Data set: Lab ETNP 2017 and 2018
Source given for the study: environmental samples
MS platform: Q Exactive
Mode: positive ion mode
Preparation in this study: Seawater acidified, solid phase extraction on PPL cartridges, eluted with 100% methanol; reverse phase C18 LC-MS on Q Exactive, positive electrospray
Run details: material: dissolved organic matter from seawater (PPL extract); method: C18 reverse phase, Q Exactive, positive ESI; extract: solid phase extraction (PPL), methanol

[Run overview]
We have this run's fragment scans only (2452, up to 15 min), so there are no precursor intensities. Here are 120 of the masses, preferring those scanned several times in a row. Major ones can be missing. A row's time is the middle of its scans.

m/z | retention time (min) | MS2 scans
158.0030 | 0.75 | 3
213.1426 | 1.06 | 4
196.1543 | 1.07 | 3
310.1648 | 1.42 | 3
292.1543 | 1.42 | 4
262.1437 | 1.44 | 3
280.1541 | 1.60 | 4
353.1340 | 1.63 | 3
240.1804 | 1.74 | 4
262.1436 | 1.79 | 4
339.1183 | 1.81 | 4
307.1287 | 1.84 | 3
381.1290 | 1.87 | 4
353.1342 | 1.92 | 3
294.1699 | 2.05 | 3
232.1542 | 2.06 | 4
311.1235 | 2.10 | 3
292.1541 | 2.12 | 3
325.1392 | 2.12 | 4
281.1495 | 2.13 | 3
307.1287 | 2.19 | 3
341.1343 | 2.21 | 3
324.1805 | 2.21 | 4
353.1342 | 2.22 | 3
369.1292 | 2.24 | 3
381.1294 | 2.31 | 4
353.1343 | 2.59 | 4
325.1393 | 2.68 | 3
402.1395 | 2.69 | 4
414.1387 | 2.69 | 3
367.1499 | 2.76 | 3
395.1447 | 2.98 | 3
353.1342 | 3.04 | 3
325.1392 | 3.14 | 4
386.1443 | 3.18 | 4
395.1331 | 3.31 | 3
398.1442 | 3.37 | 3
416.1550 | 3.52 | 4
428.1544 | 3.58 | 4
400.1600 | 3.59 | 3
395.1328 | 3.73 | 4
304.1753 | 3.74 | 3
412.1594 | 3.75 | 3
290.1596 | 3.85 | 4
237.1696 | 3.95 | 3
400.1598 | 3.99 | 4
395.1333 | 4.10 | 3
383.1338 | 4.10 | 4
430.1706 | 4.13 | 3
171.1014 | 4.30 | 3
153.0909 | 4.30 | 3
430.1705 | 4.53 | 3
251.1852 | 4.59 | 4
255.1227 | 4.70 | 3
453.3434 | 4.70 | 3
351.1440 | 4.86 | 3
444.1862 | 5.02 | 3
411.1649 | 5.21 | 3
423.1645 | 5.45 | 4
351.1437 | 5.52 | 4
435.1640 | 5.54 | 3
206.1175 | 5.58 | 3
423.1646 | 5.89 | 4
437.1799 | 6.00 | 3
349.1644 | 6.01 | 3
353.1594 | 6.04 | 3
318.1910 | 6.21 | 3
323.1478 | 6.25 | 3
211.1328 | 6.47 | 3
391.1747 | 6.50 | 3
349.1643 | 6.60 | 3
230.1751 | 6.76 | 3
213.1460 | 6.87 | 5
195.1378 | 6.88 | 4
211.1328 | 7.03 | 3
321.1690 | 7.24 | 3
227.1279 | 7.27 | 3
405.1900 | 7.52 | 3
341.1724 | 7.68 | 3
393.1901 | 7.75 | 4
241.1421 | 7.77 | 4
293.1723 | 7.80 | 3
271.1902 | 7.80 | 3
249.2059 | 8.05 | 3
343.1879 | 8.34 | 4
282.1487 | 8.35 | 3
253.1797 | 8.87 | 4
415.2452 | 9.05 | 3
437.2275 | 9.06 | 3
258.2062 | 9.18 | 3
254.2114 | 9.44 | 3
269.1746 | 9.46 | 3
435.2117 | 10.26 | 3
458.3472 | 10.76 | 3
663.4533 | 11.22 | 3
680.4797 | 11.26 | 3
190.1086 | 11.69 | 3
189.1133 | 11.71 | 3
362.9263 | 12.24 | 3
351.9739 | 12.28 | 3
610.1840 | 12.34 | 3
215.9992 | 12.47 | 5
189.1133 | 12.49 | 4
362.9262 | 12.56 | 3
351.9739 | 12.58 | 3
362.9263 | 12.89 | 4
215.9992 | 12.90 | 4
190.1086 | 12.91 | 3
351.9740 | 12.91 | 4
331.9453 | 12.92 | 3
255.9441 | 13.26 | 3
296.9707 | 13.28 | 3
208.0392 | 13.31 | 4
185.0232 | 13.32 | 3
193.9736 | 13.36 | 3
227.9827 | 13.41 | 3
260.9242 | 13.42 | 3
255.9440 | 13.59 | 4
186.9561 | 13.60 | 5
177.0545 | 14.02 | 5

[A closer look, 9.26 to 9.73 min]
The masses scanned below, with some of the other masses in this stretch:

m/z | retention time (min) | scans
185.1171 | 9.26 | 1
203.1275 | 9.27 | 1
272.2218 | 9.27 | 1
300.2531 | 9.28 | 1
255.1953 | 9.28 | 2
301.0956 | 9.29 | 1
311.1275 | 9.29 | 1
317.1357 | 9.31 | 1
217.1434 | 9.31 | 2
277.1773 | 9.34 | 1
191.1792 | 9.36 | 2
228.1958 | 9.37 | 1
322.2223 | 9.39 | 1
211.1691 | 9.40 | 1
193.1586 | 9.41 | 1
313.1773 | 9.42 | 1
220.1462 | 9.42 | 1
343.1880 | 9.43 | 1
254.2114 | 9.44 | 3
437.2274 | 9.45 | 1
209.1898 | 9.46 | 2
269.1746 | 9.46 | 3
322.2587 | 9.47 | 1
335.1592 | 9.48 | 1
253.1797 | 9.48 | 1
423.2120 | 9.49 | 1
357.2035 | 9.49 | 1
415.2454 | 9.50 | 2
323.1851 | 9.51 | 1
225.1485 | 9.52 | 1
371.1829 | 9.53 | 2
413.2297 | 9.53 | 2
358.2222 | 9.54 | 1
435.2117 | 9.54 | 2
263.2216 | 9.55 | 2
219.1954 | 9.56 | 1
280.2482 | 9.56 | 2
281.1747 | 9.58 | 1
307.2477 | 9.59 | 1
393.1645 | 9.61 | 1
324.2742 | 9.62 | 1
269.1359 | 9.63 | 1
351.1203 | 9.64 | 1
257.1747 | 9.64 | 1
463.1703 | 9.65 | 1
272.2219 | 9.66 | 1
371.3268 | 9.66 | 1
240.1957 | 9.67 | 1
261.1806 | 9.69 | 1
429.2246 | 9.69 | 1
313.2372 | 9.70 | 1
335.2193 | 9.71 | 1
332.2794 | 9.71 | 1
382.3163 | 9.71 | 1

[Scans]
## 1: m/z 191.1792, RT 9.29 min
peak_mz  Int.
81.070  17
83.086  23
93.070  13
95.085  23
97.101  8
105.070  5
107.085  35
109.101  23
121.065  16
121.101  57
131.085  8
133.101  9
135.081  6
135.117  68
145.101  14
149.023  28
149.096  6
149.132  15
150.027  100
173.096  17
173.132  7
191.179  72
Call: Ion formula C14H23+; adduct and structure open.
Assigned peaks:
- 81.070 C6H9+
- 83.086 C6H11+
- 93.070 C7H9+ (C7H14 lost)
- 95.085 C7H11+ (C7H12 lost)
- 97.101 C7H13+ (C7H10 lost)
- 105.070 C8H9+ (C6H14 lost)
- 107.085 C8H11+ (C6H12 lost)
- 109.101 C8H13+ (C6H10 lost)
- 121.101 C9H13+ (C5H10 lost)
- 133.101 C10H13+ (C4H10 lost)
- 135.117 C10H15+ (C4H8 lost)
- 149.132 C11H17+ (C3H6 lost)
- 191.179 precursor

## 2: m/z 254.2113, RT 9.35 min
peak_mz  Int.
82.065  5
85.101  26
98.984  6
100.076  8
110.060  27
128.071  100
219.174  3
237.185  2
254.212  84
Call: Ion formula C15H28NO2+; adduct and structure open.
Assigned peaks:
- 82.065 C5H8N+
- 85.101 C6H13+
- 100.076 C5H10NO+
- 110.060 C6H8NO+
- 128.071 C6H10NO2+
- 254.212 precursor

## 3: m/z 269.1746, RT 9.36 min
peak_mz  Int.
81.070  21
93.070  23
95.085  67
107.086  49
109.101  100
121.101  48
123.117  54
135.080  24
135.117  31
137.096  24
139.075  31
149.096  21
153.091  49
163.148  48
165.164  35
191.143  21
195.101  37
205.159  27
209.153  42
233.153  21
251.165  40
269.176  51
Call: Ion formula C15H25O4+; adduct and structure open.
Assigned peaks:
- 81.070 C6H9+
- 93.070 C7H9+
- 95.085 C7H11+
- 107.086 C8H11+
- 109.101 C8H13+
- 121.101 C9H13+
- 123.117 C9H15+
- 135.080 C9H11O+
- 135.117 C10H15+
- 137.096 C9H13O+
- 139.075 C8H11O2+
- 149.096 C10H13O+
- 153.091 C9H13O2+
- 163.148 C12H19+
- 165.164 C12H21+
- 191.143 C13H19O+ (C2H6O3 lost)
- 195.101 C11H15O3+ (C4H10O lost)
- 205.159 C14H21O+ (CH2O2 + H2O lost)
- 209.153 C13H21O2+ (C2H4O2 lost)
- 233.153 C15H21O2+ (2 H2O lost)
- 251.165 C15H23O3+ (H2O lost)
- 269.176 precursor

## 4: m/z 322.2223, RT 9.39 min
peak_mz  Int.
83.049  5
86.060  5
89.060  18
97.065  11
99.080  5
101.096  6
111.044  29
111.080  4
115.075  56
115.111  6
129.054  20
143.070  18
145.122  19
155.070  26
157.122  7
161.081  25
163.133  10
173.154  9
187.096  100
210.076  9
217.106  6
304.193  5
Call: Ion formula C15H32NO6+; adduct and structure open.
Assigned peaks:
- 83.049 C5H7O+
- 89.060 C4H9O2+
- 97.065 C6H9O+
- 99.080 C6H11O+
- 101.096 C6H13O+
- 111.044 C6H7O2+
- 111.080 C7H11O+
- 115.075 C6H11O2+
- 115.111 C7H15O+
- 129.054 C6H9O3+
- 143.070 C7H11O3+
- 145.122 C8H17O2+
- 155.070 C8H11O3+
- 157.122 C9H17O2+
- 161.081 C7H13O4+
- 163.133 C8H19O3+
- 173.154 C10H21O2+

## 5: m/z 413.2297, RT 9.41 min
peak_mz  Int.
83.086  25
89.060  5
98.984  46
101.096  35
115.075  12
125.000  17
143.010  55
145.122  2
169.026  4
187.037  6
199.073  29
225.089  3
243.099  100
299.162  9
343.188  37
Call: Likely formula C18H37O8P ([M+H]+, ion C18H38O8P+). Class: Organic phosphoric acids and derivatives.
Assigned peaks:
- 83.086 C6H11+
- 89.060 C4H9O2+
- 98.984 H4O4P+
- 101.096 C6H13O+
- 115.075 C6H11O2+
- 125.000 C2H6O4P+
- 143.010 C2H8O5P+
- 169.026 C4H10O5P+
- 187.037 C4H12O6P+
- 199.073 C6H16O5P+
- 243.099 C8H20O6P+
- 299.162 C12H28O6P+
- 343.188 C14H32O7P+ (C4H6O lost)
Structure candidates for C18H37O8P [M+H]+, most likely first:
- bis(2-butoxyethyl) 2-(4-oxobutoxy)ethyl phosphate, CCCCOCCOP(=O)(OCCOCCCC)OCCOCCCC=O, p=7%
- CCCCOCCOP(=O)(OCCOCCCC)OCCOCCC(C)=O (in silico), p=7%
- something else, p=86%

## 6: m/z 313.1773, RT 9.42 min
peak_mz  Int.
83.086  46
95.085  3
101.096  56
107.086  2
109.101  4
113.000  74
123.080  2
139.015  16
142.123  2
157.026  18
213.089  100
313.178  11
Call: Low-mass fragments fit 101.096 C6H13O+, 83.086 C6H11+. Tentative formulas, best first: C13H30O6P+ 0.24. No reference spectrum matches.

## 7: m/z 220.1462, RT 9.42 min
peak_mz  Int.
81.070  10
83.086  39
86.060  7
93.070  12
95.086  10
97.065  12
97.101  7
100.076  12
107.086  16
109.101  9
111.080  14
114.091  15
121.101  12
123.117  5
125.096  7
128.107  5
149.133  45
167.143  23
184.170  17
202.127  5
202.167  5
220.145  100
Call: Best ion formula, uncertain: C11H23ClNO+.
Assigned peaks:
- 81.070 C6H9+
- 83.086 C6H11+
- 86.060 C4H8NO+
- 93.070 C7H9+
- 95.086 C7H11+
- 97.065 C6H9O+
- 97.101 C7H13+
- 100.076 C5H10NO+
- 107.086 C8H11+
- 109.101 C8H13+
- 111.080 C7H11O+
- 114.091 C6H12NO+
- 123.117 C9H15+
- 128.107 C7H14NO+ (C4H9Cl lost)
- 184.170 C11H22NO+ (HCl lost)
- 220.145 precursor

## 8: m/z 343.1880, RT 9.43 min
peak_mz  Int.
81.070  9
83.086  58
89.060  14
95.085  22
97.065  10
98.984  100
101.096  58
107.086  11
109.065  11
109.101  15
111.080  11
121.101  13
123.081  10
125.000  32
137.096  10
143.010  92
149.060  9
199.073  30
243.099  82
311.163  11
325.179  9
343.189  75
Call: Tentatively bis(2-butoxyethyl) 2-hydroxyethyl phosphate, CCCCOCCOP(=O)(OCCO)OCCOCCCC (C14H31O7P, [M+H]+). Class: Organic phosphoric acids and derivatives.
Assigned peaks:
- 81.070 C6H9+
- 83.086 C6H11+
- 89.060 C4H9O2+
- 95.085 C7H11+
- 97.065 C6H9O+
- 98.984 H4O4P+
- 101.096 C6H13O+
- 107.086 C8H11+
- 109.065 C7H9O+
- 109.101 C8H13+
- 111.080 C7H11O+
- 121.101 C9H13+
- 123.081 C8H11O+
- 125.000 C2H6O4P+
- 137.096 C9H13O+
- 143.010 C2H8O5P+
- 149.060 C9H9O2+
- 199.073 C6H16O5P+
- 243.099 C8H20O6P+
- 343.189 precursor
Structure candidates for C14H31O7P [M+H]+, most likely first:
- bis(2-butoxyethyl) 2-hydroxyethyl phosphate, CCCCOCCOP(=O)(OCCO)OCCOCCCC, p=59%
- CCCCOCCOCCOP(=O)(O)OCCOCCCC (in silico), p=5%
- something else, p=36%

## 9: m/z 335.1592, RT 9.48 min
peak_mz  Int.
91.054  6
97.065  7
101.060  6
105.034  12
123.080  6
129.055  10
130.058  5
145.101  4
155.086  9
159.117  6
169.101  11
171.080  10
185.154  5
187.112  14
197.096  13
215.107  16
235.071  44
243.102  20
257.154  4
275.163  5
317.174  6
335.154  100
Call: Low-mass fragments fit 169.101 C13H13+, 159.117 C12H15+, 155.086 C12H11+, 145.101 C11H13+, 129.055 C6H9O3+, 123.080 C8H11O+, 101.060 C5H9O2+, 97.065 C6H9O+, 91.054 C7H7+. Tentative formulas, best first: C17H23N2O5+ 0.13. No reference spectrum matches.

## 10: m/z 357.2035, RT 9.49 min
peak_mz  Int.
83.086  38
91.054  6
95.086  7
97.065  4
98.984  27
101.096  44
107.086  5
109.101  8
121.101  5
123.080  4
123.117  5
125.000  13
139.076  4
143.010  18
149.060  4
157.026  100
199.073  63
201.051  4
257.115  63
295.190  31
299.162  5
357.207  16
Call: Likely formula C20H30O4 ([M+Na]+, ion C20H30NaO4+). This scan alone may not settle the call.
Assigned peaks:
- 83.086 C6H11+
- 91.054 C7H7+
- 95.086 C7H11+
- 101.096 C6H13O+
- 107.086 C8H11+
- 109.101 C8H13+
- 121.101 C9H13+
- 123.080 C8H11O+
- 123.117 C9H15+
- 139.076 C8H11O2+
- 143.010 C7H4NaO2+
- 149.060 C9H9O2+
- 157.026 C8H6NaO2+
- 199.073 C11H12NaO2+
- 201.051 C10H10NaO3+
- 257.115 C14H18NaO3+
- 295.190 C17H27O4+ (C3H3Na lost)
- 299.162 C17H24NaO3+ (C3H6O lost)
- 357.207 precursor

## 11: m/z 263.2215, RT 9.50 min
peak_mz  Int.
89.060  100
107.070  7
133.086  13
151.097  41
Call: [M+H]+ of C14H30O4, probably 2-[2-(2-octoxyethoxy)ethoxy]ethanol, CCCCCCCCOCCOCCOCCO. Class: Organooxygen compounds.
Assigned peaks:
- 107.070 C4H11O3+ (*OCCOCCO)
- 151.097 C6H15O4+ (*OCCOCCOCCO)
Structure candidates for C14H30O4 [M+H]+, most likely first:
- 2-[2-(2-octoxyethoxy)ethoxy]ethanol, CCCCCCCCOCCOCCOCCO, p=77%
- 2-[2-[2-(2-ethylhexoxy)ethoxy]ethoxy]ethanol, CCCCC(CC)COCCOCCOCCO, p=3%
- something else, p=20%

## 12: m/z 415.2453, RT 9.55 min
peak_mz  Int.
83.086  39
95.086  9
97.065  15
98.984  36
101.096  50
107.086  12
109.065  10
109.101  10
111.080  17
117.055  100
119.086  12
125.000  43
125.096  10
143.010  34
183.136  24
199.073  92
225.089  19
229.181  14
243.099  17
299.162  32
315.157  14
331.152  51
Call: Likely bis(2-butoxyethyl) 2-(3-hydroxybutoxy)ethyl phosphate, CCCCOCCOP(=O)(OCCOCCCC)OCCOCCC(C)O or a close isomer (C18H39O8P, [M+H]+). Class: Organic phosphoric acids and derivatives.
Assigned peaks:
- 83.086 C6H11+
- 95.086 C7H11+
- 97.065 C6H9O+
- 98.984 H4O4P+
- 101.096 C6H13O+
- 107.086 C8H11+
- 109.065 C7H9O+
- 109.101 C8H13+
- 111.080 C7H11O+
- 117.055 C5H9O3+
- 119.086 C9H11+
- 125.000 C2H6O4P+
- 125.096 C8H13O+
- 143.010 C2H8O5P+
- 199.073 C6H16O5P+
- 225.089 C8H18O5P+
- 243.099 C8H20O6P+
- 299.162 C12H28O6P+
- 315.157 C12H28O7P+
- 331.152 C12H28O8P+ (C6H12 lost)

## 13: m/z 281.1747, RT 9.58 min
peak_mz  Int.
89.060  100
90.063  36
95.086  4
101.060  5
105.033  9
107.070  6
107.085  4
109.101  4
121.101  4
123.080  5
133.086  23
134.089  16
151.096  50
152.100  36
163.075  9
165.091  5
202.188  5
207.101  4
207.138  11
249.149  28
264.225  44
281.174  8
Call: Likely formula C16H24O4 ([M+H]+, ion C16H25O4+).
Assigned peaks:
- 101.060 C5H9O2+
- 105.033 C7H5O+
- 107.070 C4H11O3+
- 123.080 C8H11O+
- 151.096 C6H15O4+
- 163.075 C10H11O2+
- 165.091 C10H13O2+
- 207.138 C13H19O2+ (C3H6O2 lost)
- 249.149 C15H21O3+ (CH4O lost)
- 281.174 precursor

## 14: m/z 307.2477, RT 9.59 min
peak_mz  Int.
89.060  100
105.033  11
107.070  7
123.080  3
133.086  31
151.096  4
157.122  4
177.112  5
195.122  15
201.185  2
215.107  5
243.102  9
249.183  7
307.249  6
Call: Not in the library, but it fragments like Tetraethyleneglycol monobutyl ether (CCCCOCCOCCOCCOCCO) offset by +56.0626 = +C4H8. Formula C16H34O5, [M+H]+. The formula is firmer than the structure.
Assigned peaks:
- 89.060 C4H9O2+
- 107.070 C4H11O3+
- 133.086 C6H13O3+
- 151.096 C6H15O4+
- 177.112 C8H17O4+
- 195.122 C8H19O5+
- 201.185 C12H25O2+
- 307.249 precursor

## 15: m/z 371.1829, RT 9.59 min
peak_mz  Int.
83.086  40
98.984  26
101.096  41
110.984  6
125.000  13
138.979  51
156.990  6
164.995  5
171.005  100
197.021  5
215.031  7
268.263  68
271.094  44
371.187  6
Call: Low-mass fragments fit 101.096 C6H13O+, 83.086 C6H11+. No formula scored well. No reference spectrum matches.

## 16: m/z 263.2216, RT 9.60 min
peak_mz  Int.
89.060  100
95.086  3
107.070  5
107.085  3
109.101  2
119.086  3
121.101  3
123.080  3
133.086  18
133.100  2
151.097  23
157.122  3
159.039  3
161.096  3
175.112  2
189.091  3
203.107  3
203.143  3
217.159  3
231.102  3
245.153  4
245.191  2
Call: [M+H]+ of C14H30O4; a weak lead is 2-[2-(2-octoxyethoxy)ethoxy]ethanol, CCCCCCCCOCCOCCOCCO or something close to it. Class: Organooxygen compounds.
Assigned peaks:
- 107.070 C4H11O3+
- 151.097 C6H15O4+
Structure candidates for C14H30O4 [M+H]+, most likely first:
- 2-[2-(2-octoxyethoxy)ethoxy]ethanol, CCCCCCCCOCCOCCOCCO, p=20%
- something else, p=80%

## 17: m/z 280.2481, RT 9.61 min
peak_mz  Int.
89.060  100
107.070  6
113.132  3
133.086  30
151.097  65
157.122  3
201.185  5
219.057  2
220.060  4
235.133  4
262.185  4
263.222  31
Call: Appears at about the same time as scan 11, and the two masses fit one molecule, C14H30O4, as [M+H]+ there and [M+NH4]+ here. [M+NH4]+ of C14H30O4; a weak lead is 2-[2-(2-octoxyethoxy)ethoxy]ethanol, CCCCCCCCOCCOCCOCCO or something close to it. Class: Organooxygen compounds.
Assigned peaks:
- 107.070 C4H11O3+
- 151.097 C6H15O4+
- 201.185 C12H25O2+
- 263.222 C14H31O4+ (NH3 lost)
Structure candidates for C14H30O4 [M+NH4]+, most likely first:
- 2-[2-(2-octoxyethoxy)ethoxy]ethanol, CCCCCCCCOCCOCCOCCO, p=43%
- something else, p=57%

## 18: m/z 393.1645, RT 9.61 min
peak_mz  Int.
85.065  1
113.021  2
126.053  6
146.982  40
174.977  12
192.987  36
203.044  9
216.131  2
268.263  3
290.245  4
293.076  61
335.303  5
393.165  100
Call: Likely formula C15H31O8P ([M+Na]+, ion C15H31NaO8P+). Class: Organic phosphoric acids and derivatives.
Assigned peaks:
- 146.982 C2H5NaO4P+
- 174.977 C3H5NaO5P+
- 192.987 C3H7NaO6P+
- 203.044 C6H13NaO4P+
- 293.076 C9H19NaO7P+
- 393.165 precursor
Structure candidates for C15H31O8P [M+Na]+, most likely first:
- 2-[bis(2-butoxyethoxy)phosphoryloxy]ethyl formate, CCCCOCCOP(=O)(OCCOC=O)OCCOCCCC, p=20%
- CCCCOCCOP(=O)(OCCOCCCC)OCC(=O)OC (in silico), p=10%
- something else, p=70%

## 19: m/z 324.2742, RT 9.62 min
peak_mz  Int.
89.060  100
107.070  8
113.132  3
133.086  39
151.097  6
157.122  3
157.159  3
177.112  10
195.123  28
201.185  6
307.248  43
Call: Elutes with scan 14, and the two masses fit one molecule, C16H34O5, as [M+H]+ there and [M+NH4]+ here. [M+NH4]+ of C16H34O5, probably CCCCCCCCOCCOCCOCCOCCO. Class: Organooxygen compounds.
Assigned peaks:
- 89.060 C4H9O2+ (*CCOCCO)
- 107.070 C4H11O3+ (*OCCOCCO)
- 133.086 C6H13O3+ (*CCOCCOCCO)
- 151.097 C6H15O4+ (*OCCOCCOCCO)
- 177.112 C8H17O4+ (*CCOCCOCCOCCO)
- 195.123 C8H19O5+ (*OCCOCCOCCOCCO)
- 307.248 C16H35O5+ (NH3 lost)
Structure candidates for C16H34O5 [M+NH4]+, most likely first:
- CCCCCCCCOCCOCCOCCOCCO, p=71%
- something else, p=29%

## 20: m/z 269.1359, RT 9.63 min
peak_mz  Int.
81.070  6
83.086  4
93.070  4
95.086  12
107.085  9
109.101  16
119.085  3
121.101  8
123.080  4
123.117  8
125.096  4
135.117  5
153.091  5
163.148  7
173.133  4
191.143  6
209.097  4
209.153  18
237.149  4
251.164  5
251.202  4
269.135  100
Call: Ion formula C12H22NaO5+; adduct and structure open. This ion alone may not settle the call.
Assigned peaks:
- 81.070 C6H9+
- 83.086 C6H11+
- 93.070 C7H9+
- 95.086 C7H11+
- 107.085 C8H11+
- 109.101 C8H13+
- 119.085 C9H11+
- 121.101 C9H13+
- 123.080 C8H11O+
- 123.117 C9H15+
- 125.096 C8H13O+
- 135.117 C10H15+
- 153.091 C9H13O2+
- 269.135 precursor

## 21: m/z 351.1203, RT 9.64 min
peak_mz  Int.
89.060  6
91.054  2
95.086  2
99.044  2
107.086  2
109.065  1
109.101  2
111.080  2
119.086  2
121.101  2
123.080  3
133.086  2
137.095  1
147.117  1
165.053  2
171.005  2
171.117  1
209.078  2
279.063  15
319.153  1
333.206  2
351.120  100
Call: Best ion formula, uncertain: C19H20NaO5+.
Assigned peaks:
- 91.054 C7H7+
- 95.086 C7H11+
- 99.044 C5H7O2+
- 107.086 C8H11+
- 109.065 C7H9O+
- 109.101 C8H13+
- 111.080 C7H11O+
- 119.086 C9H11+
- 121.101 C9H13+
- 123.080 C8H11O+
- 137.095 C9H13O+
- 147.117 C11H15+
- 165.053 C7H10NaO3+
- 171.117 C13H15+
- 209.078 C9H14NaO4+
- 279.063 C15H12NaO4+ (C4H8O lost)
- 351.120 precursor

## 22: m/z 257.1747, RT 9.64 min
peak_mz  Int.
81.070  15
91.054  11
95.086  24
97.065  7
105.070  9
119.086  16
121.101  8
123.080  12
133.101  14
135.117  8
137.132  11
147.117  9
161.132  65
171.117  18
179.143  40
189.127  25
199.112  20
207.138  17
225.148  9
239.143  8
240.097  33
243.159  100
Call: A weak lead: FA 13:2;O2 methyl ester, C14H24O4, [M+H]+.
Assigned peaks:
- 81.070 C6H9+
- 91.054 C7H7+
- 95.086 C7H11+
- 97.065 C6H9O+
- 105.070 C8H9+
- 119.086 C9H11+
- 121.101 C9H13+
- 123.080 C8H11O+
- 133.101 C10H13+
- 135.117 C10H15+
- 137.132 C10H17+
- 147.117 C11H15+
- 161.132 C12H17+
- 171.117 C13H15+
- 179.143 C12H19O+ (C2H6O3 lost)
- 189.127 C13H17O+
- 207.138 C13H19O2+
- 225.148 C13H21O3+ (CH4O lost)
- 243.159 C13H23O4+ (CH2 lost)

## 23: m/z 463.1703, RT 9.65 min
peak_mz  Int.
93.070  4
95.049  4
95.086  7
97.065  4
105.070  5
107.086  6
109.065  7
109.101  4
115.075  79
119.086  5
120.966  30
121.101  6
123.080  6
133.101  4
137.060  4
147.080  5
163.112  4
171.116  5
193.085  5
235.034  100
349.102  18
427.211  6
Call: Best ion formula, uncertain: C18H33NaO10P+.
Assigned peaks:
- 95.086 C7H11+
- 97.065 C6H9O+
- 105.070 C8H9+
- 107.086 C8H11+
- 109.065 C7H9O+
- 109.101 C8H13+
- 115.075 C6H11O2+
- 119.086 C9H11+
- 121.101 C9H13+
- 123.080 C8H11O+
- 133.101 C10H13+
- 147.080 C10H11O+
- 171.116 C13H15+
- 235.034 C6H13NaO6P+
- 349.102 C12H23NaO8P+

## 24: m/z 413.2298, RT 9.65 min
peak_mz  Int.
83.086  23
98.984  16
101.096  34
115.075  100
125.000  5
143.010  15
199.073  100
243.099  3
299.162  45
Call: Likely formula C18H37O8P ([M+H]+, ion C18H38O8P+). Class: Organic phosphoric acids and derivatives.
Assigned peaks:
- 83.086 C6H11+
- 98.984 H4O4P+
- 101.096 C6H13O+
- 115.075 C6H11O2+
- 125.000 C2H6O4P+
- 143.010 C2H8O5P+
- 199.073 C6H16O5P+
- 299.162 C12H28O6P+

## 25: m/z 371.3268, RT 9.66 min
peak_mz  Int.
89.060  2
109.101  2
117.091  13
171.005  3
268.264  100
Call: Ion formula C21H43N2O3+; adduct and structure open.
Assigned peaks:
- 117.091 C6H13O2+
- 268.264 C17H34NO+

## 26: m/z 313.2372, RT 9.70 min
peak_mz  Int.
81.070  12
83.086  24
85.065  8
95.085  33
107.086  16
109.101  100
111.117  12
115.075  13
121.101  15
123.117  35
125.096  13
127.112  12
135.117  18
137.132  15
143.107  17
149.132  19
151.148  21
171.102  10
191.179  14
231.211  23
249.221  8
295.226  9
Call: Level 3: related to the [M+H]+ ion of Nephrosteranic acid, CCCCCCCCCCCC1OC(=O)C(C)C1C(=O)O, with +CH2 (+14.0157 Da). Ion C18H33O4+, neutral C18H32O4. The scaffold is a hypothesis.
Assigned peaks:
- 81.070 C6H9+
- 83.086 C6H11+
- 95.085 C7H11+
- 107.086 C8H11+
- 109.101 C8H13+
- 111.117 C8H15+
- 121.101 C9H13+
- 123.117 C9H15+
- 125.096 C8H13O+
- 135.117 C10H15+
- 137.132 C10H17+
- 149.132 C11H17+
- 151.148 C11H19+
- 191.179 C14H23+
- 231.211 C17H27+
- 249.221 C17H29O+ (CH2O2 + H2O lost)
- 295.226 C18H31O3+ (H2O lost)

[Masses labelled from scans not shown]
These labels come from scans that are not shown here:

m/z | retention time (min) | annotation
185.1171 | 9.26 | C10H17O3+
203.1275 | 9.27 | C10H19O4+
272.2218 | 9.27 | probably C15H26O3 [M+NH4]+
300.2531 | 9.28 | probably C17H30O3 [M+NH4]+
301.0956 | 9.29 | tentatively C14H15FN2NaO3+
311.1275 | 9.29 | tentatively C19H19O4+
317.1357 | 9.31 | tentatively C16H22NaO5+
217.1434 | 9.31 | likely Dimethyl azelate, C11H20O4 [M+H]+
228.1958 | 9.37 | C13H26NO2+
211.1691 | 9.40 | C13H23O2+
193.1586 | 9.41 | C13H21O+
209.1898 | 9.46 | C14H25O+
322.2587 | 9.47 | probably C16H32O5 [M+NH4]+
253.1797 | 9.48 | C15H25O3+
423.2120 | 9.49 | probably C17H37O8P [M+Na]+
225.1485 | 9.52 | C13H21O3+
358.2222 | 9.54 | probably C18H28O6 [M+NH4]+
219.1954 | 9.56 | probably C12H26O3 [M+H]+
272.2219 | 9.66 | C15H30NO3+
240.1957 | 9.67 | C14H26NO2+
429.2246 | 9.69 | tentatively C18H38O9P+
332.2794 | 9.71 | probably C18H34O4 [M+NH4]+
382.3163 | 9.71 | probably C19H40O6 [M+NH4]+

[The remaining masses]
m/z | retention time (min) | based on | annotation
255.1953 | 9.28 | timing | probably [M+H]+ of the molecule that gives 272.2218 (C15H26O3)
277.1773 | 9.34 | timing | probably [M+Na]+ of the molecule that gives 272.2218 (C15H26O3)
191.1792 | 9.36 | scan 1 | C14H23+
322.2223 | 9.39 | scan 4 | C15H32NO6+
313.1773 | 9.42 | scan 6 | unknown
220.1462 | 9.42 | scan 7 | tentatively C11H23ClNO+
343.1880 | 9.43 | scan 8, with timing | tentatively bis(2-butoxyethyl) 2-hydroxyethyl phosphate, C14H31O7P [M+H]+, usually a lab contaminant, though it may just be [M+K]+ of the molecule that gives 322.2587 (C16H32O5)
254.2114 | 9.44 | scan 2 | C15H28NO2+
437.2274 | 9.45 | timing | probably [M+Na]+ of the molecule that gives 415.2454 (C18H39O8P), usually a lab contaminant
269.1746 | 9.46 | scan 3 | C15H25O4+
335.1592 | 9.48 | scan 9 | unknown
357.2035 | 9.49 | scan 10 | probably C20H30O4 [M+Na]+
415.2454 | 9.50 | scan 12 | likely bis(2-butoxyethyl) 2-(3-hydroxybutoxy)ethyl phosphate or an isomer, C18H39O8P [M+H]+, usually a lab contaminant
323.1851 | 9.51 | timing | probably [M+H-H2O]+ of the molecule that gives 358.2222 (C18H28O6)
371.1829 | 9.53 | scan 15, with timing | probably [M+H]+ of the molecule that gives 393.1645 (C15H31O8P)
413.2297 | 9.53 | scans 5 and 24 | probably C18H37O8P [M+H]+
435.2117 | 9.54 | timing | probably [M+Na]+ of the molecule that gives 413.2297 (C18H37O8P)
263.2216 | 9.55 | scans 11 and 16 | likely 2-[2-(2-octoxyethoxy)ethoxy]ethanol, C14H30O4 [M+H]+, usually a lab contaminant
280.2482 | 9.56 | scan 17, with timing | probably [M+NH4]+ of the molecule that gives 263.2216 (likely 2-[2-(2-octoxyethoxy)ethoxy]ethanol), usually a lab contaminant
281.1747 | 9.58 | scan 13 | probably C16H24O4 [M+H]+
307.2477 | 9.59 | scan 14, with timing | probably [M+H]+ of the molecule that gives 324.2742 (likely CCCCCCCCOCCOCCOCCOCCO), usually a lab contaminant
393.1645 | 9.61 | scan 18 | probably C15H31O8P [M+Na]+
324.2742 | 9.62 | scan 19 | likely CCCCCCCCOCCOCCOCCOCCO, C16H34O5 [M+NH4]+, usually a lab contaminant
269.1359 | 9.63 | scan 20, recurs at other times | probably C12H22NaO5+ (perhaps background, or a peak's tail)
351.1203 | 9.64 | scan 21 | tentatively C19H20NaO5+
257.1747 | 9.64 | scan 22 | tentatively FA 13:2;O2 methyl ester, C14H24O4 [M+H]+
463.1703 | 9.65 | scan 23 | tentatively C18H33NaO10P+
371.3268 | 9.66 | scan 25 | C21H43N2O3+
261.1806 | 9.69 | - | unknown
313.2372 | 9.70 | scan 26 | probably C18H32O4 [M+H]+
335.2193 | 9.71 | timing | probably [M+Na]+ of the molecule that gives 313.2372 (C18H32O4)

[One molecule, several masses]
- At 9.27 min, 3 masses probably come from one molecule, C15H26O3: 272.2218 [M+NH4]+, 255.1953 [M+H]+ and 277.1773 [M+Na]+.
- At 9.50 min, 2 masses probably come from one molecule, likely bis(2-butoxyethyl) 2-(3-hydroxybutoxy)ethyl phosphate or an isomer (C18H39O8P), usually a lab contaminant: 415.2454 [M+H]+ and 437.2274 [M+Na]+.
- At 9.53 min, 2 masses probably come from one molecule, C18H37O8P: 413.2297 [M+H]+ and 435.2117 [M+Na]+.
- At 9.54 min, 2 masses probably come from one molecule, C18H28O6: 358.2222 [M+NH4]+ and 323.1851 [M+H-H2O]+.
- At 9.55 min, 2 masses probably come from one molecule, likely 2-[2-(2-octoxyethoxy)ethoxy]ethanol (C14H30O4), usually a lab contaminant: 263.2216 [M+H]+ and 280.2482 [M+NH4]+.
- At 9.61 min, 2 masses probably come from one molecule, C15H31O8P: 393.1645 [M+Na]+ and 371.1829 [M+H]+.
- At 9.62 min, 2 masses probably come from one molecule, likely CCCCCCCCOCCOCCOCCOCCO (C16H34O5), usually a lab contaminant: 324.2742 [M+NH4]+ and 307.2477 [M+H]+.
- At 9.70 min, 2 masses probably come from one molecule, C18H32O4: 313.2372 [M+H]+ and 335.2193 [M+Na]+.